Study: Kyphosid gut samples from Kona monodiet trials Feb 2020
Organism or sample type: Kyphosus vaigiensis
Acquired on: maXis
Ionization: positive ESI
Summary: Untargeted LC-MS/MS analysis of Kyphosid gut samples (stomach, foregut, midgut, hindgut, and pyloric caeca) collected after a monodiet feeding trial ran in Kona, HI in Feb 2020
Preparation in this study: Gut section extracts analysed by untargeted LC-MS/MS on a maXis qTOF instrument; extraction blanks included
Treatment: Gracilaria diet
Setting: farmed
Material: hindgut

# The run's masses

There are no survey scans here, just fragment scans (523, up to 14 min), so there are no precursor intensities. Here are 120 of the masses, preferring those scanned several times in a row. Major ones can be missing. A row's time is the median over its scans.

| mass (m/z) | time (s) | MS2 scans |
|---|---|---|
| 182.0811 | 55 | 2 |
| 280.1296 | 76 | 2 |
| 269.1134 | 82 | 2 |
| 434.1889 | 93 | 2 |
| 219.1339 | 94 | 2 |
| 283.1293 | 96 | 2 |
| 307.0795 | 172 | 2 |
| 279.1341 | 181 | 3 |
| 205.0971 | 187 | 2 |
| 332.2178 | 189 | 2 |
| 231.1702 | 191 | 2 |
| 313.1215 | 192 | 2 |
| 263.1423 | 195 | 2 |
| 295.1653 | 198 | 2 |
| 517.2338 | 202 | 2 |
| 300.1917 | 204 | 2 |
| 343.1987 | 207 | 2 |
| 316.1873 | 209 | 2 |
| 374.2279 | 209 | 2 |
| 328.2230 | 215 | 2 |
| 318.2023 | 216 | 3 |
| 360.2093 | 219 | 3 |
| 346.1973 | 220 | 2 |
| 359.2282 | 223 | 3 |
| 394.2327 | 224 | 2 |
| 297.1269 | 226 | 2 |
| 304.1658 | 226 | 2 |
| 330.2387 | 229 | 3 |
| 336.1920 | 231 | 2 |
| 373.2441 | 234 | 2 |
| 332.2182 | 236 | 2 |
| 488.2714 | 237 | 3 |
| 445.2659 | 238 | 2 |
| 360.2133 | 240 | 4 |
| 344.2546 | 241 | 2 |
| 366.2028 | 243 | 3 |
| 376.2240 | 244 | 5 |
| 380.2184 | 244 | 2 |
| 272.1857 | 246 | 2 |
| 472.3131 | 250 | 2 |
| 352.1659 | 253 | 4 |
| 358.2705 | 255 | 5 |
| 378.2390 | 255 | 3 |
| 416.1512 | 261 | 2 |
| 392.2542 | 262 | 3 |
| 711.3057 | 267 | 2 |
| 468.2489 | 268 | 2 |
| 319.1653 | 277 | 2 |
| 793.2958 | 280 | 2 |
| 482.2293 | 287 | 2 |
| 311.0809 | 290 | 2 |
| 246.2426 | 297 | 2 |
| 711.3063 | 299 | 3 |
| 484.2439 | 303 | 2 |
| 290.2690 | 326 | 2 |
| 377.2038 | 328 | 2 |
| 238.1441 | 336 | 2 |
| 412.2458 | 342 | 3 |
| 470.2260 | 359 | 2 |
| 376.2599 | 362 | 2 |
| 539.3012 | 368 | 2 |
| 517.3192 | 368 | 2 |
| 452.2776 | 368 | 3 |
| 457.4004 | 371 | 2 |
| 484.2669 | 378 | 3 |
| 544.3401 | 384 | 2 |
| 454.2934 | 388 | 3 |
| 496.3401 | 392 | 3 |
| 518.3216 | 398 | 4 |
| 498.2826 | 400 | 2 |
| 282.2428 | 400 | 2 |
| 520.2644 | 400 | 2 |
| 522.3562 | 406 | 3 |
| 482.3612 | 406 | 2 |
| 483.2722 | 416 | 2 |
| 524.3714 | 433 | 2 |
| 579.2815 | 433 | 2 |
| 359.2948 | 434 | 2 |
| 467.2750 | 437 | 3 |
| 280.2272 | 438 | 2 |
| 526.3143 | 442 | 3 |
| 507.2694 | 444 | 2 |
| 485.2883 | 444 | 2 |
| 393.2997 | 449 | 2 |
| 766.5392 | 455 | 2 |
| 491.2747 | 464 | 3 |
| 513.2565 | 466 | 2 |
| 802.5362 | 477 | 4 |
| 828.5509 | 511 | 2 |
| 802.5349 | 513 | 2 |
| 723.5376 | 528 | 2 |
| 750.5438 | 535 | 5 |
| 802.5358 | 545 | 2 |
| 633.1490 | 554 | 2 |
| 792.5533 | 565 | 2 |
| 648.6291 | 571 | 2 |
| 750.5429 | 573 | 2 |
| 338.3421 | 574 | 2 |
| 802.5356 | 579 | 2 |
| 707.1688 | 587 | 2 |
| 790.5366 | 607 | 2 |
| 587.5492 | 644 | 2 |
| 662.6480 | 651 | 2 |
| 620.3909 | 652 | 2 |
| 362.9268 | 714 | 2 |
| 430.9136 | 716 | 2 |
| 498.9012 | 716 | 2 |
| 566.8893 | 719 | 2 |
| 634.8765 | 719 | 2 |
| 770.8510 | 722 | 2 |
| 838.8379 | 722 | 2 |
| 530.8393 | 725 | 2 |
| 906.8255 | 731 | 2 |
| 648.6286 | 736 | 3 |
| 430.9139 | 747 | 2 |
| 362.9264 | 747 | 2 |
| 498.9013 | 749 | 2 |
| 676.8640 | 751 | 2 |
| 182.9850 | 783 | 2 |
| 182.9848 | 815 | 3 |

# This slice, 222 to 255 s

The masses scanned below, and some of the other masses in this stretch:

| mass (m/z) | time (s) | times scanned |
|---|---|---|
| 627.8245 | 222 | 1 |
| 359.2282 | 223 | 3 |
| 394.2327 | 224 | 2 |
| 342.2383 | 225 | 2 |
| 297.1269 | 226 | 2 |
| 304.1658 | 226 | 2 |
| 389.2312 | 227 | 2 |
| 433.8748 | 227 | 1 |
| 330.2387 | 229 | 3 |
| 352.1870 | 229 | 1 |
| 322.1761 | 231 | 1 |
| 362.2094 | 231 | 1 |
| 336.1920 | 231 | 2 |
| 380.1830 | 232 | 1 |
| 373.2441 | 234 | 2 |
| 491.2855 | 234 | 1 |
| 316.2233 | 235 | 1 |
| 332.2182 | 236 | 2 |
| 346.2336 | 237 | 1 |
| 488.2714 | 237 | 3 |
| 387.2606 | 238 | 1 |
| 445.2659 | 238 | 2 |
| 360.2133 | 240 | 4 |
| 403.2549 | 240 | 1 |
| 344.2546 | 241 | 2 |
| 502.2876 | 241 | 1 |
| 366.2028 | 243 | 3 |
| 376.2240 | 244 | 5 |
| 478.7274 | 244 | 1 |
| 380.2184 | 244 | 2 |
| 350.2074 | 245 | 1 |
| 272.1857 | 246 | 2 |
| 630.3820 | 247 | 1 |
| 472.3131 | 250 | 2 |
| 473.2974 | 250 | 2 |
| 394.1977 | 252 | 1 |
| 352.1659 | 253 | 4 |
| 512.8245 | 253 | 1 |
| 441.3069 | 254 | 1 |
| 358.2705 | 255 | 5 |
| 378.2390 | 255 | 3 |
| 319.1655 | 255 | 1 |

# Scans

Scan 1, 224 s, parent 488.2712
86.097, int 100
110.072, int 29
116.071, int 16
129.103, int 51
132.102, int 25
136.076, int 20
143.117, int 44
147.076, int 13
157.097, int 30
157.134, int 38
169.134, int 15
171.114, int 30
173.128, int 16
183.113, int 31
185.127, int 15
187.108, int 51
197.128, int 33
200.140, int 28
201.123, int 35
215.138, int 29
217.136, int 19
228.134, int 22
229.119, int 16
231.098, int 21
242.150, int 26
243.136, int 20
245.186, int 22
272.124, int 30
Likely formula C21H37N5O8 ([M+H]+, ion C21H38N5O8+). A better scan would help confirm this. Estimated probability 0.88.
Peak assignments:
  86.097 = C5H12N+
  110.072 = C5H8N3+
  116.071 = C5H10NO2+
  129.103 = C6H13N2O+
  132.102 = C6H14NO2+
  136.076 = C8H10NO+
  143.117 = C7H15N2O+
  147.076 = C5H11N2O3+
  157.097 = C7H13N2O2+
  157.134 = C8H17N2O+
  169.134 = C9H17N2O+
  173.128 = C8H17N2O2+
  183.113 = C9H15N2O2+
  187.108 = C8H15N2O3+
  197.128 = C10H17N2O2+
  201.123 = C9H17N2O3+
  215.138 = C10H19N2O3+
  228.134 = C10H18N3O3+
  229.119 = C10H17N2O4+
  231.098 = C9H15N2O5+
  242.150 = C11H20N3O3+
  243.136 = C14H17N3O+•
  245.186 = C12H25N2O3+
  272.124 = C11H18N3O5+

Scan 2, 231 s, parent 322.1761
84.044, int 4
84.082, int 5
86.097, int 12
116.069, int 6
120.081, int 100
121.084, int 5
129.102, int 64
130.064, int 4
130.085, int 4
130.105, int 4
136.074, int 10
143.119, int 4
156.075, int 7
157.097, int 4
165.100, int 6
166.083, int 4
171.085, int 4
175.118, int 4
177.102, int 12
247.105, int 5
Likely formula C16H23N3O4 ([M+H]+, ion C16H24N3O4+). Estimated probability 0.96.
Peak assignments:
  84.044 = C4H6NO+
  86.097 = C5H12N+
  120.081 = C8H10N+
  129.102 = C6H13N2O+
  130.064 = C9H8N+
  130.085 = C6H12NO2+
  157.097 = C7H13N2O2+
  177.102 = C10H13N2O+

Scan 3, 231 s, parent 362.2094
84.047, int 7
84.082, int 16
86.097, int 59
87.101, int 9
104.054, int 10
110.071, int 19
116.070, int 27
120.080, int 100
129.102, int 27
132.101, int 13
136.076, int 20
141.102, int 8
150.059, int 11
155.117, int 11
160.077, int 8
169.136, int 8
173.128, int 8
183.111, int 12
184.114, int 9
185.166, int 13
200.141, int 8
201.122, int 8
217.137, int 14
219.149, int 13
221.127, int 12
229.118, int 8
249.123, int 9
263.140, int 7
Likely formula C19H27N3O4 ([M+H]+, ion C19H28N3O4+). A better scan would help confirm this. Estimated probability 0.72.
Peak assignments:
  86.097 = C5H12N+
  110.071 = C5H8N3+
  116.070 = C5H10NO2+
  120.080 = C8H10N+
  129.102 = C6H13N2O+
  136.076 = C8H10NO+
  141.102 = C7H13N2O+
  155.117 = C8H15N2O+
  173.128 = C8H17N2O2+
  219.149 = C13H19N2O+
  229.118 = C10H17N2O4+
  249.123 = C13H17N2O3+
  263.140 = C14H19N2O3+
Possible structures for C19H27N3O4 [M+H]+ (probability):
  Phe-Pro-Val, CC(C)C(NC(=O)C1CCCN1C(=O)C(N)Cc1ccccc1)C(=O)O (0.43)
  something else (0.57)

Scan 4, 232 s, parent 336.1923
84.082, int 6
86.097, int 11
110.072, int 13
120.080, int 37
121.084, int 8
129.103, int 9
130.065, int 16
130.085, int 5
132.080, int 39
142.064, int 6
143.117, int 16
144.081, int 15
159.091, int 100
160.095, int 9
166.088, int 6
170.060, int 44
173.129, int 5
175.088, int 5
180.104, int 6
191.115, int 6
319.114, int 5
Likely formula C17H25N3O4 ([M+H]+, ion C17H26N3O4+). A better scan would help confirm this. Estimated probability 0.80.
Peak assignments:
  86.097 = C5H12N+
  110.072 = C5H8N3+
  120.080 = C8H10N+
  130.065 = C9H8N+
  132.080 = C9H10N+
  143.117 = C7H15N2O+
  144.081 = C10H10N+
  159.091 = C10H11N2+
  170.060 = C11H8NO+
  173.129 = C8H17N2O2+
Possible structures for C17H25N3O4 [M+H]+ (probability):
  Phe-Leu-Gly, CC(C)CC(NC(=O)C(N)Cc1ccccc1)C(=O)NCC(=O)O (0.08)
  Phe-Ile-Gly, CCC(C)C(NC(=O)C(N)Cc1ccccc1)C(=O)NCC(=O)O (0.07)
  something else (0.85)

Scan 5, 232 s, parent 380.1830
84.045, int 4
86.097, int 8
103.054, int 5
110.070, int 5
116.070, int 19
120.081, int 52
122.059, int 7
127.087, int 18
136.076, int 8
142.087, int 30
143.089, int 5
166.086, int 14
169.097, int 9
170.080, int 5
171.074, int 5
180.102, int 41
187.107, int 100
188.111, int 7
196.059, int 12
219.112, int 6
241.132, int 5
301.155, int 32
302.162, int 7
[M+H]+ of C18H25N3O6; a weak lead is Phe-Val-Asp, CC(C)C(NC(=O)C(N)Cc1ccccc1)C(=O)NC(CC(=O)O)C(=O)O or something close to it. A better scan would help confirm this. Estimated probability 0.51.
Peak assignments:
  84.045 = C4H6NO+
  86.097 = C5H12N+
  103.054 = C8H7+
  116.070 = C5H10NO2+
  120.081 = C8H10N+
  122.059 = C7H8NO+
  127.087 = C6H11N2O+
  136.076 = C8H10NO+
  142.087 = C7H12NO2+
  166.086 = C9H12NO2+
  169.097 = C8H13N2O2+
  170.080 = C8H12NO3+
  180.102 = C10H14NO2+
  187.107 = C8H15N2O3+
  301.155 = C17H21N2O3+

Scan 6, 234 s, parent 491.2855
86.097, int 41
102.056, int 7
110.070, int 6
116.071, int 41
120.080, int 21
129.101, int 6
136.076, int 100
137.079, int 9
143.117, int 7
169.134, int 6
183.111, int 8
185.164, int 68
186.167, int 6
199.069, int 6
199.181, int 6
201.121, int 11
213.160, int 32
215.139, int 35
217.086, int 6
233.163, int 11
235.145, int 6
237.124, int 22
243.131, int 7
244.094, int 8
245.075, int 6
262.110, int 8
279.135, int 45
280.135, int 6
Likely formula C25H38N4O6 ([M+H]+, ion C25H39N4O6+). Estimated probability 0.78.
Peak assignments:
  86.097 = C5H12N+
  110.070 = C5H8N3+
  116.071 = C5H10NO2+
  120.080 = C8H10N+
  136.076 = C8H10NO+
  143.117 = C7H15N2O+
  169.134 = C9H17N2O+
  185.164 = C10H21N2O+
  199.181 = C11H23N2O+
  213.160 = C11H21N2O2+
  215.139 = C10H19N2O3+
  217.086 = C13H13O3+
  235.145 = C13H19N2O2+
  237.124 = C12H17N2O3+
  279.135 = C14H19N2O4+

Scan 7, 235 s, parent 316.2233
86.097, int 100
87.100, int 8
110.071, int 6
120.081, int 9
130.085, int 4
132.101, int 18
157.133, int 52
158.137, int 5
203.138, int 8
Likely formula C15H29N3O4 ([M+H]+, ion C15H30N3O4+). Estimated probability 0.96.
Peak assignments:
  86.097 = C5H12N+
  110.071 = C5H8N3+
  120.081 = C8H10N+
  130.085 = C6H12NO2+
  132.101 = C6H14NO2+
  157.133 = C8H17N2O+
Possible structures for C15H29N3O4 [M+H]+ (probability):
  Ala-Ile-Ile, CCC(C)C(NC(=O)C(NC(=O)C(C)N)C(C)CC)C(=O)O (0.08)
  Ala-Ile-Leu, CCC(C)C(NC(=O)C(C)N)C(=O)NC(CC(C)C)C(=O)O (0.06)
  Ala-Leu-Ile, CCC(C)C(NC(=O)C(CC(C)C)NC(=O)C(C)N)C(=O)O (0.05)
  Ala-Leu-Leu, CC(C)CC(NC(=O)C(CC(C)C)NC(=O)C(C)N)C(=O)O (0.03)
  something else (0.78)

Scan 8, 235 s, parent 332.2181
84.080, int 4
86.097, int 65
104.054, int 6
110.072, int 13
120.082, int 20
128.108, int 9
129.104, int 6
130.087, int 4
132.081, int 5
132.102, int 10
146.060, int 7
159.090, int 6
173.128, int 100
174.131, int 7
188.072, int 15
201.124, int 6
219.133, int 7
Likely formula C15H29N3O5 ([M+H]+, ion C15H30N3O5+). A better scan would help confirm this. Estimated probability 0.93.
Peak assignments:
  84.080 = C5H10N+
  86.097 = C5H12N+
  110.072 = C5H8N3+
  120.082 = C8H10N+
  128.108 = C7H14NO+
  130.087 = C6H12NO2+
  132.081 = C9H10N+
  132.102 = C6H14NO2+
  146.060 = C9H8NO+
  173.128 = C8H17N2O2+
  201.124 = C9H17N2O3+
  219.133 = C9H19N2O4+
Possible structures for C15H29N3O5 [M+H]+ (probability):
  Ile-Ser-Ile, CCC(C)C(N)C(=O)NC(CO)C(=O)NC(C(=O)O)C(C)CC (0.10)
  Leu-Ser-Leu, CC(C)CC(N)C(=O)NC(CO)C(=O)NC(CC(C)C)C(=O)O (0.05)
  Ile-Ser-Leu, CCC(C)C(N)C(=O)NC(CO)C(=O)NC(CC(C)C)C(=O)O (0.04)
  Leu-Ser-Ile, CCC(C)C(NC(=O)C(CO)NC(=O)C(N)CC(C)C)C(=O)O (0.04)
  something else (0.77)

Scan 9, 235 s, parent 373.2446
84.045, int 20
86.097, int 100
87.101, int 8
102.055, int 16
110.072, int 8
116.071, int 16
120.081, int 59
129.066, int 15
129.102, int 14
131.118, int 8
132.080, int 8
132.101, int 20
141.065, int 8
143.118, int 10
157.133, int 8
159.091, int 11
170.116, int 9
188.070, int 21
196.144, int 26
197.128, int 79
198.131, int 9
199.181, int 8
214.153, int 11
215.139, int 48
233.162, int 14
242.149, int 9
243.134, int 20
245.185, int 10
Likely formula C17H32N4O5 ([M+H]+, ion C17H33N4O5+). Estimated probability 0.86.
Peak assignments:
  84.045 = C4H6NO+
  86.097 = C5H12N+
  102.055 = C4H8NO2+
  110.072 = C5H8N3+
  116.071 = C5H10NO2+
  120.081 = C8H10N+
  129.066 = C5H9N2O2+
  129.102 = C6H13N2O+
  131.118 = C6H15N2O+
  132.080 = C9H10N+
  143.118 = C7H15N2O+
  157.133 = C8H17N2O+
  159.091 = C10H11N2+
  188.070 = C11H10NO2+
  196.144 = C10H18N3O+
  197.128 = C10H17N2O2+
  199.181 = C11H23N2O+
  215.139 = C10H19N2O3+
  242.149 = C11H20N3O3+
  243.134 = C11H19N2O4+

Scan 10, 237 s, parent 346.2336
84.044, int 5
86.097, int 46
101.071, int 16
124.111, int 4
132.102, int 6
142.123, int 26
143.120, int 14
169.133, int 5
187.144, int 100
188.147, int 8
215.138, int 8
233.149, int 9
Likely formula C16H31N3O5 ([M+H]+, ion C16H32N3O5+). Estimated probability 0.98. Likely class: Polypeptides.
Peak assignments:
  84.044 = C4H6NO+
  86.097 = C5H12N+
  101.071 = C4H9N2O+
  124.111 = C8H14N+
  132.102 = C6H14NO2+
  142.123 = C8H16NO+
  169.133 = C9H17N2O+
  187.144 = C9H19N2O2+
  233.149 = C10H21N2O4+
Possible structures for C16H31N3O5 [M+H]+ (probability):
  Thr-Ile-Leu, CCC(C)C(NC(=O)C(N)C(C)O)C(=O)NC(CC(C)C)C(=O)O (0.10)
  Thr-Ile-Ile, CCC(C)C(NC(=O)C(NC(=O)C(N)C(C)O)C(C)CC)C(=O)O (0.08)
  Thr-Leu-Ile, CCC(C)C(NC(=O)C(CC(C)C)NC(=O)C(N)C(C)O)C(=O)O (0.05)
  Thr-Leu-Leu, CC(C)CC(NC(=O)C(CC(C)C)NC(=O)C(N)C(C)O)C(=O)O (0.04)
  something else (0.73)

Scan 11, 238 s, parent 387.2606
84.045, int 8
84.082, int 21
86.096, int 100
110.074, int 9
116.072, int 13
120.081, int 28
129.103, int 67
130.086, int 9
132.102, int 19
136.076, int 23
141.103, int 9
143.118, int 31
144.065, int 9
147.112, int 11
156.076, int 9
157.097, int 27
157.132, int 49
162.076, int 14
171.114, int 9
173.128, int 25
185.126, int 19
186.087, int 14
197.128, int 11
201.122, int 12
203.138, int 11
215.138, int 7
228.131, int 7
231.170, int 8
Likely formula C18H34N4O5 ([M+H]+, ion C18H35N4O5+). Estimated probability 0.88.
Peak assignments:
  84.045 = C4H6NO+
  84.082 = C5H10N+
  86.096 = C5H12N+
  116.072 = C5H10NO2+
  120.081 = C8H10N+
  129.103 = C6H13N2O+
  130.086 = C6H12NO2+
  132.102 = C6H14NO2+
  136.076 = C8H10NO+
  141.103 = C7H13N2O+
  143.118 = C7H15N2O+
  144.065 = C6H10NO3+
  156.076 = C6H10N3O2+
  157.097 = C7H13N2O2+
  162.076 = C6H12NO4+
  171.114 = C8H15N2O2+
  173.128 = C8H17N2O2+
  186.087 = C7H12N3O3+
  197.128 = C10H17N2O2+
  203.138 = C9H19N2O3+
  215.138 = C10H19N2O3+
  231.170 = C11H23N2O3+

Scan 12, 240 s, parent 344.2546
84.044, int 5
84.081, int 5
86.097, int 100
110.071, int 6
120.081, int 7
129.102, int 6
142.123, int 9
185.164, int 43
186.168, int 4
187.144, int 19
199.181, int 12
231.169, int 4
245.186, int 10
Likely formula C17H33N3O4 ([M+H]+, ion C17H34N3O4+). Estimated probability 0.94.
Peak assignments:
  84.044 = C4H6NO+
  84.081 = C5H10N+
  86.097 = C5H12N+
  110.071 = C5H8N3+
  120.081 = C8H10N+
  129.102 = C6H13N2O+
  142.123 = C8H16NO+
  185.164 = C10H21N2O+
  187.144 = C9H19N2O2+
  199.181 = C11H23N2O+
  245.186 = C12H25N2O3+

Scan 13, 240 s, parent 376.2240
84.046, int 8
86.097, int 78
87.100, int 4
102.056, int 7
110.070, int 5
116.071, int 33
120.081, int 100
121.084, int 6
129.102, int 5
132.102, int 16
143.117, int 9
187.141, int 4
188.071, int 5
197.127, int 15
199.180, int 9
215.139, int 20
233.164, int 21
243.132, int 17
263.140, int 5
[M+H]+ of C20H29N3O4; a weak lead is Leu-Phe-Pro, CC(C)CC(N)C(=O)NC(Cc1ccccc1)C(=O)N1CCCC1C(=O)O or something close to it. Estimated probability 0.52.
Peak assignments:
  86.097 = C5H12N+
  102.056 = C4H8NO2+
  116.071 = C5H10NO2+
  120.081 = C8H10N+
  129.102 = C6H13N2O+
  132.102 = C6H14NO2+
  143.117 = C7H15N2O+
  188.071 = C11H10NO2+
  199.180 = C11H23N2O+
  215.139 = C10H19N2O3+
  233.164 = C14H21N2O+
Possible structures for C20H29N3O4 [M+H]+ (probability):
  Leu-Phe-Pro, CC(C)CC(N)C(=O)NC(Cc1ccccc1)C(=O)N1CCCC1C(=O)O (0.24)
  Ile-Phe-Pro, CCC(C)C(N)C(=O)NC(Cc1ccccc1)C(=O)N1CCCC1C(=O)O (0.09)
  Phe-Leu-Pro, CC(C)CC(NC(=O)C(N)Cc1ccccc1)C(=O)N1CCCC1C(=O)O (0.04)
  Phe-Ile-Pro, CCC(C)C(NC(=O)C(N)Cc1ccccc1)C(=O)N1CCCC1C(=O)O (0.04)
  something else (0.59)

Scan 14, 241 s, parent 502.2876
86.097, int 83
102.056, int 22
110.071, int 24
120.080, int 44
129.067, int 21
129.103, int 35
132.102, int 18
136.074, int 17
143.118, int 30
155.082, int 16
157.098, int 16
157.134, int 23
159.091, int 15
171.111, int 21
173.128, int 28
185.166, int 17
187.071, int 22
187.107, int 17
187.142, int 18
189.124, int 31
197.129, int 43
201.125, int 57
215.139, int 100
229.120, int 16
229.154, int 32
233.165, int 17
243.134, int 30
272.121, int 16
Ion formula probably C22H40N5O8+. The call may need more than this one scan. Estimated probability 0.61.
Peak assignments:
  86.097 = C5H12N+
  102.056 = C4H8NO2+
  110.071 = C5H8N3+
  120.080 = C8H10N+
  129.067 = C5H9N2O2+
  129.103 = C6H13N2O+
  132.102 = C6H14NO2+
  136.074 = C6H8N4+•
  143.118 = C7H15N2O+
  155.082 = C7H11N2O2+
  157.098 = C7H13N2O2+
  157.134 = C8H17N2O+
  159.091 = C10H11N2+
  173.128 = C8H17N2O2+
  185.166 = C10H21N2O+
  187.071 = C7H11N2O4+
  187.107 = C8H15N2O3+
  189.124 = C8H17N2O3+
  197.129 = C10H17N2O2+
  215.139 = C10H19N2O3+
  229.120 = C13H15N3O+•
  229.154 = C11H21N2O3+
  233.165 = C14H21N2O+
  243.134 = C11H19N2O4+

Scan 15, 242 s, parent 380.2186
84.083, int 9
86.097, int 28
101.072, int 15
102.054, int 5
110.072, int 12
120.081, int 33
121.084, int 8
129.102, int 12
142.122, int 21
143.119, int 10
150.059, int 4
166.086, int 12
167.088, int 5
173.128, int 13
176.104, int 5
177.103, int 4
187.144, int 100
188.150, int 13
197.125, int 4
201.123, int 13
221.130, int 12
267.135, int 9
[M+H]+ of C19H29N3O5; a weak lead is Thr-Ile-Phe, CCC(C)C(NC(=O)C(N)C(C)O)C(=O)NC(Cc1ccccc1)C(=O)O or something close to it. Estimated probability 0.52. Likely class: Polypeptides.
Peak assignments:
  86.097 = C5H12N+
  101.072 = C4H9N2O+
  110.072 = C5H8N3+
  120.081 = C8H10N+
  129.102 = C6H13N2O+
  142.122 = C8H16NO+
  143.119 = C7H15N2O+
  166.086 = C9H12NO2+
  173.128 = C8H17N2O2+
  177.103 = C10H13N2O+
  187.144 = C9H19N2O2+
  201.123 = C9H17N2O3+
  267.135 = C13H19N2O4+
Possible structures for C19H29N3O5 [M+H]+ (probability):
  Thr-Ile-Phe, CCC(C)C(NC(=O)C(N)C(C)O)C(=O)NC(Cc1ccccc1)C(=O)O (0.08)
  Ile-Thr-Phe, CCC(C)C(N)C(=O)NC(C(=O)NC(Cc1ccccc1)C(=O)O)C(C)O (0.05)
  Leu-Thr-Phe, CC(C)CC(N)C(=O)NC(C(=O)NC(Cc1ccccc1)C(=O)O)C(C)O (0.04)
  Thr-Leu-Phe, CC(C)CC(NC(=O)C(N)C(C)O)C(=O)NC(Cc1ccccc1)C(=O)O (0.04)
  something else (0.79)

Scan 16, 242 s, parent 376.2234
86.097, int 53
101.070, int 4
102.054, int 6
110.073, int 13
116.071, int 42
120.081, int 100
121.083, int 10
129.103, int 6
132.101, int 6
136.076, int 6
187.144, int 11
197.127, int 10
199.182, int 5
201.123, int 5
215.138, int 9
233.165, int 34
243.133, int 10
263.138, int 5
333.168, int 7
[M+H]+ of C20H29N3O4; a weak lead is Leu-Phe-Pro, CC(C)CC(N)C(=O)NC(Cc1ccccc1)C(=O)N1CCCC1C(=O)O or something close to it. Estimated probability 0.52.
Peak assignments:
  86.097 = C5H12N+
  101.070 = C4H9N2O+
  102.054 = C4H8NO2+
  116.071 = C5H10NO2+
  120.081 = C8H10N+
  136.076 = C8H10NO+
  187.144 = C9H19N2O2+
  201.123 = C9H17N2O3+
  233.165 = C14H21N2O+
  243.133 = C11H19N2O4+
  263.138 = C14H19N2O3+
Possible structures for C20H29N3O4 [M+H]+ (probability):
  Leu-Phe-Pro, CC(C)CC(N)C(=O)NC(Cc1ccccc1)C(=O)N1CCCC1C(=O)O (0.24)
  Ile-Phe-Pro, CCC(C)C(N)C(=O)NC(Cc1ccccc1)C(=O)N1CCCC1C(=O)O (0.09)
  Phe-Leu-Pro, CC(C)CC(NC(=O)C(N)Cc1ccccc1)C(=O)N1CCCC1C(=O)O (0.04)
  Phe-Ile-Pro, CCC(C)C(NC(=O)C(N)Cc1ccccc1)C(=O)N1CCCC1C(=O)O (0.04)
  something else (0.59)

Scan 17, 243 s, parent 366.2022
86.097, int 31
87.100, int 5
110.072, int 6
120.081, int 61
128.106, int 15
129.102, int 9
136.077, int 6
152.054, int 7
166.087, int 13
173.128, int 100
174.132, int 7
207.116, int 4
[M+H]+ of C18H27N3O5; a weak lead is Ser-Leu-Phe, CC(C)CC(NC(=O)C(N)CO)C(=O)NC(Cc1ccccc1)C(=O)O or something close to it. Estimated probability 0.52. Likely class: Polypeptides.
Peak assignments:
  86.097 = C5H12N+
  110.072 = C5H8N3+
  120.081 = C8H10N+
  128.106 = C7H14NO+
  129.102 = C6H13N2O+
  173.128 = C8H17N2O2+
Possible structures for C18H27N3O5 [M+H]+ (probability):
  Ser-Leu-Phe, CC(C)CC(NC(=O)C(N)CO)C(=O)NC(Cc1ccccc1)C(=O)O (0.26)
  Ser-Ile-Phe, CCC(C)C(NC(=O)C(N)CO)C(=O)NC(Cc1ccccc1)C(=O)O (0.07)
  something else (0.67)

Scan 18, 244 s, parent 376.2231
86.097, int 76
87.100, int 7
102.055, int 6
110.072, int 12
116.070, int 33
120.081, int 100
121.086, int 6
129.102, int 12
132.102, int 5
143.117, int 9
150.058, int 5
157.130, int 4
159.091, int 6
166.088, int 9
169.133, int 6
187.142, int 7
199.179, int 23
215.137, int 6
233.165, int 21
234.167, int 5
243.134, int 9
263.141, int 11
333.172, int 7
[M+H]+ of C20H29N3O4; a weak lead is Leu-Phe-Pro, CC(C)CC(N)C(=O)NC(Cc1ccccc1)C(=O)N1CCCC1C(=O)O or something close to it. Estimated probability 0.52.
Peak assignments:
  86.097 = C5H12N+
  102.055 = C4H8NO2+
  110.072 = C5H8N3+
  116.070 = C5H10NO2+
  120.081 = C8H10N+
  129.102 = C6H13N2O+
  132.102 = C6H14NO2+
  143.117 = C7H15N2O+
  159.091 = C10H11N2+
  169.133 = C9H17N2O+
  233.165 = C14H21N2O+
  243.134 = C11H19N2O4+
  263.141 = C17H17N3+•
Possible structures for C20H29N3O4 [M+H]+ (probability):
  Leu-Phe-Pro, CC(C)CC(N)C(=O)NC(Cc1ccccc1)C(=O)N1CCCC1C(=O)O (0.25)
  Ile-Phe-Pro, CCC(C)C(N)C(=O)NC(Cc1ccccc1)C(=O)N1CCCC1C(=O)O (0.09)
  Phe-Leu-Pro, CC(C)CC(NC(=O)C(N)Cc1ccccc1)C(=O)N1CCCC1C(=O)O (0.04)
  Phe-Ile-Pro, CCC(C)C(NC(=O)C(N)Cc1ccccc1)C(=O)N1CCCC1C(=O)O (0.04)
  something else (0.58)

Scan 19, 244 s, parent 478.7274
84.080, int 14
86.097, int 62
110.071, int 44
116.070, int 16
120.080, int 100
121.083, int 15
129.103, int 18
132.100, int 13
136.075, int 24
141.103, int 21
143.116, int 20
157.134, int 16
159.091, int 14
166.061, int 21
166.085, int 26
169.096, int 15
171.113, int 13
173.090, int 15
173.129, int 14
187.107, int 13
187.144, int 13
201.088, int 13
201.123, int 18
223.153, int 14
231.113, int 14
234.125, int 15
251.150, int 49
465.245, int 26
Fragments with one fitting formula: 173.129 C8H17N2O2+, 157.134 C8H17N2O+, 141.103 C7H13N2O+, 129.103 C6H13N2O+, 116.070 C5H10NO2+, 110.071 C5H8N3+, 86.097 C5H12N+, 84.080 C5H10N+. Often a marker: 110.071 (histidine immonium), 86.097 (leucine or isoleucine immonium); isomers are possible. No formula scored well. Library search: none.

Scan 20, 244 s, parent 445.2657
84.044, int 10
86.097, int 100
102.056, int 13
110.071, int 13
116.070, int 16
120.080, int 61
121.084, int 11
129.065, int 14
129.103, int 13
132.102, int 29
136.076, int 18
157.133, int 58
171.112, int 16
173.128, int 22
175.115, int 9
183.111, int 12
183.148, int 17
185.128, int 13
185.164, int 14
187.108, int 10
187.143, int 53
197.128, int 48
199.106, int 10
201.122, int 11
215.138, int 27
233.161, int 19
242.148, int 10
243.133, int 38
Likely formula C20H36N4O7 ([M+H]+, ion C20H37N4O7+). Estimated probability 0.92.
Peak assignments:
  84.044 = C4H6NO+
  86.097 = C5H12N+
  102.056 = C4H8NO2+
  110.071 = C5H8N3+
  116.070 = C5H10NO2+
  120.080 = C8H10N+
  132.102 = C6H14NO2+
  136.076 = C8H10NO+
  157.133 = C8H17N2O+
  171.112 = C8H15N2O2+
  173.128 = C8H17N2O2+
  183.148 = C10H19N2O+
  185.128 = C9H17N2O2+
  185.164 = C10H21N2O+
  187.108 = C8H15N2O3+
  187.143 = C9H19N2O2+
  197.128 = C10H17N2O2+
  201.122 = C9H17N2O3+
  215.138 = C10H19N2O3+
  233.161 = C9H21N4O3+

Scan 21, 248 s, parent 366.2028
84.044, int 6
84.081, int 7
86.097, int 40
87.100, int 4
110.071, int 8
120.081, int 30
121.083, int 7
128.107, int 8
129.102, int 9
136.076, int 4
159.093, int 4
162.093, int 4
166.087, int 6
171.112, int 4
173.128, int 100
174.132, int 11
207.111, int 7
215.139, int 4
[M+H]+ of C18H27N3O5; a weak lead is Ser-Leu-Phe, CC(C)CC(NC(=O)C(N)CO)C(=O)NC(Cc1ccccc1)C(=O)O or something close to it. Estimated probability 0.52. Likely class: Polypeptides.
Peak assignments:
  84.044 = C4H6NO+
  84.081 = C5H10N+
  86.097 = C5H12N+
  110.071 = C5H8N3+
  120.081 = C8H10N+
  128.107 = C7H14NO+
  129.102 = C6H13N2O+
  136.076 = C8H10NO+
  166.087 = C9H12NO2+
  171.112 = C8H15N2O2+
  173.128 = C8H17N2O2+
  215.139 = C10H19N2O3+
Possible structures for C18H27N3O5 [M+H]+ (probability):
  Ser-Leu-Phe, CC(C)CC(NC(=O)C(N)CO)C(=O)NC(Cc1ccccc1)C(=O)O (0.26)
  Ser-Ile-Phe, CCC(C)C(NC(=O)C(N)CO)C(=O)NC(Cc1ccccc1)C(=O)O (0.07)
  something else (0.67)

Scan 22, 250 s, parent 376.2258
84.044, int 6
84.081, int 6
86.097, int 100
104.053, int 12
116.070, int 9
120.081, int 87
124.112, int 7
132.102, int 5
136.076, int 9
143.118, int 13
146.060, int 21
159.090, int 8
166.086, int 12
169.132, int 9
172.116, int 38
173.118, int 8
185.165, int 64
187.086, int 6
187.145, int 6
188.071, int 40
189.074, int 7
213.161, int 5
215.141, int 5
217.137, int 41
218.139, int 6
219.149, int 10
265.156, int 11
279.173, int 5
Likely formula C17H33N3O4S ([M+H]+, ion C17H34N3O4S+). A better scan would help confirm this. Estimated probability 0.78.
Peak assignments:
  84.044 = C4H6NO+
  84.081 = C5H10N+
  86.097 = C5H12N+
  104.053 = C4H10NS+
  116.070 = C5H10NO2+
  120.081 = C8H10N+
  124.112 = C8H14N+
  132.102 = C6H14NO2+
  136.076 = C8H10NO+
  143.118 = C7H15N2O+
  146.060 = C9H8NO+
  166.086 = C9H12NO2+
  172.116 = C9H18NS+
  185.165 = C10H21N2O+
  187.086 = C11H11N2O+
  187.145 = C9H19N2O2+
  188.071 = C11H10NO2+
  217.137 = C10H21N2OS+
  265.156 = C14H21N2O3+
  279.173 = C12H27N2O3S+

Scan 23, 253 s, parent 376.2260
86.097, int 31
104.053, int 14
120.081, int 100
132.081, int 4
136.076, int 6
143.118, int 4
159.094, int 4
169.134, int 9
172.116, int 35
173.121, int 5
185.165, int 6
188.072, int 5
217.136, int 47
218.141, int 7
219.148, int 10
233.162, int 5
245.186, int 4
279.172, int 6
[M+H]+ of C17H33N3O4S; a weak lead is Met-Leu-Leu, CSCCC(N)C(=O)NC(CC(C)C)C(=O)NC(CC(C)C)C(=O)O or something close to it. A better scan would help confirm this. Estimated probability 0.51.
Peak assignments:
  86.097 = C5H12N+
  104.053 = C4H10NS+
  120.081 = C8H10N+
  132.081 = C9H10N+
  136.076 = C8H10NO+
  143.118 = C7H15N2O+
  169.134 = C9H17N2O+
  172.116 = C9H18NS+
  185.165 = C10H21N2O+
  217.136 = C10H21N2OS+
  245.186 = C12H25N2O3+

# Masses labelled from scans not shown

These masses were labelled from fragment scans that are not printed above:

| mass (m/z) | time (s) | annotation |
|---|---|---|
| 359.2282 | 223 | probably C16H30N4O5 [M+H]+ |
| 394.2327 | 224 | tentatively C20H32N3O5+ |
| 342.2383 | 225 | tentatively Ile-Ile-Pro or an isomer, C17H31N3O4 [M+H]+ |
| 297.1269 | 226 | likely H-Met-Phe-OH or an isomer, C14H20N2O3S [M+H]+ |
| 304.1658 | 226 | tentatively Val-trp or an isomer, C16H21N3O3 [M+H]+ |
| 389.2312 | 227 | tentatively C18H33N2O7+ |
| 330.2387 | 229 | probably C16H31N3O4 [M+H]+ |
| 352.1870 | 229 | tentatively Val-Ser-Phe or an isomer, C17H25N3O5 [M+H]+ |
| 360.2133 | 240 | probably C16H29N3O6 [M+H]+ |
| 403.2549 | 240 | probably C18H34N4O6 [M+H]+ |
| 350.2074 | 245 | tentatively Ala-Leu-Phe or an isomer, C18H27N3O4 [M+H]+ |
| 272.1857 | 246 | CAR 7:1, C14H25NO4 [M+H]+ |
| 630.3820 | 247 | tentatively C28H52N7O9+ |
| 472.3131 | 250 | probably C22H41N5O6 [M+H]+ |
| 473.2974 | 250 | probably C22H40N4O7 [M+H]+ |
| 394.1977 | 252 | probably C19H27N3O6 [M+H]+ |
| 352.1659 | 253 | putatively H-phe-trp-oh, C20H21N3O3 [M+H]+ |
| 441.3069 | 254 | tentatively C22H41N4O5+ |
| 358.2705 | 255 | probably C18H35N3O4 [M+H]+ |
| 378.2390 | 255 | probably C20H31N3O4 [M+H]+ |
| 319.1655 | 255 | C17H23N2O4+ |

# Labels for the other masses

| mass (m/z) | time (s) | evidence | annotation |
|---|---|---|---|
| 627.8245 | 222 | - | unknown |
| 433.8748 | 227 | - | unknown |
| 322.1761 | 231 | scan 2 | probably C16H23N3O4 [M+H]+ |
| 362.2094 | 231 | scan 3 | probably C19H27N3O4 [M+H]+ |
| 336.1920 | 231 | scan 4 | probably C17H25N3O4 [M+H]+ |
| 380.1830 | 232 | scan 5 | tentatively Phe-Val-Asp or an isomer, C18H25N3O6 [M+H]+ |
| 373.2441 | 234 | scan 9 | probably C17H32N4O5 [M+H]+ |
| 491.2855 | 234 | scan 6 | probably C25H38N4O6 [M+H]+ |
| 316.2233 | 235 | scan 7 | probably C15H29N3O4 [M+H]+ |
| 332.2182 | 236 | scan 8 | probably C15H29N3O5 [M+H]+ |
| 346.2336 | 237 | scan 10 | probably C16H31N3O5 [M+H]+ |
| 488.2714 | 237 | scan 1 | probably C21H37N5O8 [M+H]+ |
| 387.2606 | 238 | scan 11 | probably C18H34N4O5 [M+H]+ |
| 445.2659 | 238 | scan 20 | probably C20H36N4O7 [M+H]+ |
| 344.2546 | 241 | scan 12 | probably C17H33N3O4 [M+H]+ |
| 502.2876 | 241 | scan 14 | tentatively C22H40N5O8+ |
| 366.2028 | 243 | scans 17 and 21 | tentatively Ser-Leu-Phe or an isomer, C18H27N3O5 [M+H]+ |
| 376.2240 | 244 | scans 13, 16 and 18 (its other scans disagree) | tentatively Leu-Phe-Pro or an isomer, C20H29N3O4 [M+H]+ |
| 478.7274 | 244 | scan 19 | unknown |
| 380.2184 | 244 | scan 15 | tentatively Thr-Ile-Phe or an isomer, C19H29N3O5 [M+H]+ |
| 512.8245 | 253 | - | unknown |